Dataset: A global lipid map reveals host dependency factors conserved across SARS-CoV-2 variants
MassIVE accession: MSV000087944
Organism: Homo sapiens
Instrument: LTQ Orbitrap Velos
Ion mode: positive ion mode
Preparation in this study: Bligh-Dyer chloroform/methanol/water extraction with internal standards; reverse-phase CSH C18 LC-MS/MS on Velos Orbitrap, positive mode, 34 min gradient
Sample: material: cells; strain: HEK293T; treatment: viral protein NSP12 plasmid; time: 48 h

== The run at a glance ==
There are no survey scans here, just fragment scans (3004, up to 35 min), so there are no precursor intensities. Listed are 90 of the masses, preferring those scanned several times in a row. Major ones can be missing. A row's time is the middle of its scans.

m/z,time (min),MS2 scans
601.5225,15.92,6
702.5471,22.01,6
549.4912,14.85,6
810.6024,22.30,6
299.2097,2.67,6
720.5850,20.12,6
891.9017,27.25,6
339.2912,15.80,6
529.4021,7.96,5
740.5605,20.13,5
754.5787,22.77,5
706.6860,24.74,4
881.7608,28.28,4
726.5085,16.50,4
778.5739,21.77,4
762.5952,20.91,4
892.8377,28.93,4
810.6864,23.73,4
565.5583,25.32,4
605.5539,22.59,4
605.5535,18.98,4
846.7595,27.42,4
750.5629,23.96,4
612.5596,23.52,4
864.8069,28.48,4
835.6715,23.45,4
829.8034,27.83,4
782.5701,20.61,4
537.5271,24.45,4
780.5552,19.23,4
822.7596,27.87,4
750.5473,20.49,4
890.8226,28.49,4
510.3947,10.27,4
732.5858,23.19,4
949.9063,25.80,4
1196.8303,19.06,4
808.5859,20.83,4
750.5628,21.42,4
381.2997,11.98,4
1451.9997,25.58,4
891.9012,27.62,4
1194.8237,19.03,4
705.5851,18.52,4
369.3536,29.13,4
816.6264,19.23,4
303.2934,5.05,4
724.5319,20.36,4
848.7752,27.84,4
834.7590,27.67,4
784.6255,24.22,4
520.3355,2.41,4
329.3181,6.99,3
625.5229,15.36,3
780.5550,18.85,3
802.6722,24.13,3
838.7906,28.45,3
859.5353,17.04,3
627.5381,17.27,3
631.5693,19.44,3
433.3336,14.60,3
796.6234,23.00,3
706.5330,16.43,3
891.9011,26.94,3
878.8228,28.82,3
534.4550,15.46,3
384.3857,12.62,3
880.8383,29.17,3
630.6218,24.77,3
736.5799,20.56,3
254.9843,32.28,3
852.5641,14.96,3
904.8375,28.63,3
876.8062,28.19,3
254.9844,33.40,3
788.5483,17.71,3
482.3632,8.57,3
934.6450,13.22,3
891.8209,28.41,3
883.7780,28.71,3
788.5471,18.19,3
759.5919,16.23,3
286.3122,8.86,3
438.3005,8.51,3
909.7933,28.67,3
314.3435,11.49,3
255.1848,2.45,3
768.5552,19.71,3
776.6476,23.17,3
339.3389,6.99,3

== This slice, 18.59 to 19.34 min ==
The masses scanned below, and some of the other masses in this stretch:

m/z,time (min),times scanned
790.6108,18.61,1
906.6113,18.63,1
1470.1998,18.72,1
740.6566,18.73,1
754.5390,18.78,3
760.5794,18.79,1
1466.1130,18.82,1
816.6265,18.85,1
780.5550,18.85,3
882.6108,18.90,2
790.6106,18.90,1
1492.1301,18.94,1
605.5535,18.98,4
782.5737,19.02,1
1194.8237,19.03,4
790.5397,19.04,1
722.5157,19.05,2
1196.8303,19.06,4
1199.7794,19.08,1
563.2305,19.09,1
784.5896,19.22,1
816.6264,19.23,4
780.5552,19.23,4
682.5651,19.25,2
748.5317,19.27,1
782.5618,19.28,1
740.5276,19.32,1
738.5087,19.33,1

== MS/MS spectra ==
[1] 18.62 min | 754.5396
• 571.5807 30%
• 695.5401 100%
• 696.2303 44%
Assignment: Best ion formula, uncertain: C40H78NNaO8P+. Likely class: Glycerophospholipids.
Peak formulas, by exact mass: 571.5807 C38H76NaO+; 695.5401 C39H77NaO6P+ (CHNO2 lost)

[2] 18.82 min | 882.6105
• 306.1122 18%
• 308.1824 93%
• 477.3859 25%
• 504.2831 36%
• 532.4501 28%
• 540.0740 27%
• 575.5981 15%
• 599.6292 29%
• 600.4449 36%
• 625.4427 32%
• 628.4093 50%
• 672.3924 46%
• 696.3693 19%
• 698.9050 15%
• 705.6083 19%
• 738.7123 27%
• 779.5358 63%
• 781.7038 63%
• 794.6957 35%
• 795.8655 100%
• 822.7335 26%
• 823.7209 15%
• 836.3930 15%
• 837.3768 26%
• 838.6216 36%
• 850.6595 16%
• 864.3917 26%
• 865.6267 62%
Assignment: Best ion formula, uncertain: C45H89NO13P+. Another ion of the same compound would help confirm this.

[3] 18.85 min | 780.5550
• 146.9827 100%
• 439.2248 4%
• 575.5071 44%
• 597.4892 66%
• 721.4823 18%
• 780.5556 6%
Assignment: Ion C42H80NNaO8P+, likely [M+Na]+ of C42H80NO8P; structure open. Likely class: Glycerophospholipids.
Peak formulas, by exact mass: 146.9827 C2H5NaO4P+; 439.2248 C21H37NaO6P+; 575.5071 C37H67O4+; 721.4823 C39H71NaO8P+ (C3H9N lost); 780.5556 C42H80NNaO8P+ (precursor)

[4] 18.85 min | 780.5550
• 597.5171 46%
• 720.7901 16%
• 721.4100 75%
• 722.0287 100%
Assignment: Best ion formula, uncertain: C42H80NNaO8P+. Some main peaks are unassigned, so the spectrum may be mixed.

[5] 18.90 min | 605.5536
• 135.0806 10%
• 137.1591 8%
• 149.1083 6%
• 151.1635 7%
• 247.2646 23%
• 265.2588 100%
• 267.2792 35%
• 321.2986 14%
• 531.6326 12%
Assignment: Best ion formula, uncertain: C39H73O4+. Some main peaks are unassigned, so the spectrum may be mixed.

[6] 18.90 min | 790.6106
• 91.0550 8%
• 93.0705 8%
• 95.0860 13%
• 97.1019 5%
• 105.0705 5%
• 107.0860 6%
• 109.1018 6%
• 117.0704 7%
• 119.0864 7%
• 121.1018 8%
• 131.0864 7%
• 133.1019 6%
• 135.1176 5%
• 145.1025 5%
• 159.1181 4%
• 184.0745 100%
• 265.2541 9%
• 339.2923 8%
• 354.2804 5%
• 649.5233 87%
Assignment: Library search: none. Formula: undetermined. By mass alone: 145.1025 C11H13+, 133.1019 C10H13+, 131.0864 C10H11+, 121.1018 C9H13+, 119.0864 C9H11+, 117.0704 C9H9+, 109.1018 C8H13+, 107.0860 C8H11+, 97.1019 C7H13+, 95.0860 C7H11+, 93.0705 C7H9+, 91.0550 C7H7+.

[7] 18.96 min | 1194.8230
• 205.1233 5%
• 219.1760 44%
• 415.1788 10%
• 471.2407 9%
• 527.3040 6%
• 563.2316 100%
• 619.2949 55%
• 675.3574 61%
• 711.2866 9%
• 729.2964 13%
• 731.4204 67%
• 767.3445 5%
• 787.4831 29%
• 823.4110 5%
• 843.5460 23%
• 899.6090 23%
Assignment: Best ion formula, uncertain: C73H112NO12+.
Peak formulas, by exact mass: 205.1233 C13H17O2+; 219.1760 C15H23O+; 415.1788 C23H27O7+; 471.2407 C27H35O7+; 675.3574 C40H51O9+; 729.2964 C41H45O12+; 731.4204 C44H59O9+; 787.4831 C48H67O9+; 843.5460 C52H75O9+; 899.6090 C56H83O9+

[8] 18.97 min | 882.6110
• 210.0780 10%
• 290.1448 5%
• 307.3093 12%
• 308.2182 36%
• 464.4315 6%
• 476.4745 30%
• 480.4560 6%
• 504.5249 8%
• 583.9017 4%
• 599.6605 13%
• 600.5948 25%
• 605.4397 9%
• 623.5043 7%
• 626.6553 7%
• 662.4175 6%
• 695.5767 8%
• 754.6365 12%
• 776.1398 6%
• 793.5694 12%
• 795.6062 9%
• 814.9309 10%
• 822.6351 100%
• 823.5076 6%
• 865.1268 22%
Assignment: Best ion formula, uncertain: C45H89NO13P+. Another ion of the same compound would help confirm this.

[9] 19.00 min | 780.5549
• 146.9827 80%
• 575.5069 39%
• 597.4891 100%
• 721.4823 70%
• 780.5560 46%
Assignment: Ion C42H80NNaO8P+, likely [M+Na]+ of C42H80NO8P; structure open. Likely class: Glycerophospholipids.
Peak formulas, by exact mass: 146.9827 C2H5NaO4P+; 575.5069 C37H67O4+; 721.4823 C39H71NaO8P+ (C3H9N lost); 780.5560 C42H80NNaO8P+ (precursor)

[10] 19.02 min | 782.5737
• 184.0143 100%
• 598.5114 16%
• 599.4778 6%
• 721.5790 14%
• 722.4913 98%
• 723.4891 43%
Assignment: Ion formula C44H81NO8P+; adduct and structure open. Likely class: Glycerophospholipids.
Peak formulas, by exact mass: 722.4913 C41H71O8P+•

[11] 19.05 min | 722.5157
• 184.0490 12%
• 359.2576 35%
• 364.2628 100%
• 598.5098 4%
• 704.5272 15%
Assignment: Ion C41H73NO7P+, likely [M+H]+ of C41H72NO7P; structure open. Likely class: Glycerophospholipids.
Peak formulas, by exact mass: 364.2628 C18H39NO4P+

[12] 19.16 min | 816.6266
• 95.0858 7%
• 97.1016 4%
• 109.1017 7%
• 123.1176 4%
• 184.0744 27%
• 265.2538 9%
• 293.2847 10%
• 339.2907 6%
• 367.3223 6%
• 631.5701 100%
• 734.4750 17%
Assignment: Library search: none. Formula: undetermined. By mass alone: 109.1017 C8H13+, 95.0858 C7H11+.

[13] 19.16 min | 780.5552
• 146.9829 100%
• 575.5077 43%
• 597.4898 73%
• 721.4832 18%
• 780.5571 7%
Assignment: Ion C42H80NNaO8P+, likely [M+Na]+ of C42H80NO8P; structure open. Likely class: Glycerophospholipids.
Peak formulas, by exact mass: 146.9829 C2H5NaO4P+; 575.5077 C37H67O4+; 721.4832 C39H71NaO8P+ (C3H9N lost); 780.5571 C42H80NNaO8P+ (precursor)

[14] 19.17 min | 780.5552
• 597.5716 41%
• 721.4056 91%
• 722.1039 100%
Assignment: Ion formula C42H80NNaO8P+; adduct and structure open. A better scan would help confirm this. Some main peaks are unassigned, so the spectrum may be mixed.

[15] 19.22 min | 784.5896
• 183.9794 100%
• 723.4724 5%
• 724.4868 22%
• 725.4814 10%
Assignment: Best ion formula, uncertain: C44H83NO8P+.

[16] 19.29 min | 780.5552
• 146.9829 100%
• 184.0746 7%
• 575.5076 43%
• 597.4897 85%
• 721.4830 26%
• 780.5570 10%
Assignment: Ion C42H80NNaO8P+, likely [M+Na]+ of C42H80NO8P; structure open. Likely class: Glycerophospholipids.
Peak formulas, by exact mass: 146.9829 C2H5NaO4P+; 575.5076 C37H67O4+; 721.4830 C39H71NaO8P+ (C3H9N lost); 780.5570 C42H80NNaO8P+ (precursor)

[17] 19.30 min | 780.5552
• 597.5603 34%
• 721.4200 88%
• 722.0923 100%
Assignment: Ion formula C42H80NNaO8P+; adduct and structure open. A better scan would help confirm this. Some main peaks are unassigned, so the spectrum may be mixed.

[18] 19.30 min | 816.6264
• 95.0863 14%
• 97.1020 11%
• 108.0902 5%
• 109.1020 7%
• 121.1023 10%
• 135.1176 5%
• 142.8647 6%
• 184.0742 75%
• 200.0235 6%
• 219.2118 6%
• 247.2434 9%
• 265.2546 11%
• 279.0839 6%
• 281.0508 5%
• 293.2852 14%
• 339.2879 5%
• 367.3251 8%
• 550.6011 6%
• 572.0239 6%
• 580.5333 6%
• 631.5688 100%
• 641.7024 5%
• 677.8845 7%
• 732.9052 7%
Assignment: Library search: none. Formula: undetermined. By mass alone: 135.1176 C10H15+, 121.1023 C9H13+, 109.1020 C8H13+, 97.1020 C7H13+, 95.0863 C7H11+.

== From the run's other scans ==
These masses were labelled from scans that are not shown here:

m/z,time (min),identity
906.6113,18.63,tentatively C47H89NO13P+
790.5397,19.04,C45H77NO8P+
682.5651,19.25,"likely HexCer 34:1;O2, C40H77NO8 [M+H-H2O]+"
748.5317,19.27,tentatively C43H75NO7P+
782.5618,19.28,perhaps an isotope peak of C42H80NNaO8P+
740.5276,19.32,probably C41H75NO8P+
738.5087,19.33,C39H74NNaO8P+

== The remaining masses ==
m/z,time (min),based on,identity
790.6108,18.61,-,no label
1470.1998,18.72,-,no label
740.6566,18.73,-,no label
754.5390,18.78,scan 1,tentatively C40H78NNaO8P+
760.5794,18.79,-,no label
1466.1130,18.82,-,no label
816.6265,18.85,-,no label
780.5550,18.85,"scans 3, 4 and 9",probably C42H80NO8P [M+Na]+
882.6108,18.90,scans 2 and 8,tentatively C45H89NO13P+
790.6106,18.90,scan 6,no label
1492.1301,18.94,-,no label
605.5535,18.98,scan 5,tentatively C39H73O4+ (the spectrum may be mixed)
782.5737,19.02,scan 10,C44H81NO8P+
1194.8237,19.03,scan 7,tentatively C73H112NO12+
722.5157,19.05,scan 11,probably C41H72NO7P [M+H]+
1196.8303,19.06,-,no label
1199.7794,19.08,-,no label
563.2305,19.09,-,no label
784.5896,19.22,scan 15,tentatively C44H83NO8P+
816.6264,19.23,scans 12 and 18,no label
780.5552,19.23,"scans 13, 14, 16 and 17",probably C42H80NO8P [M+Na]+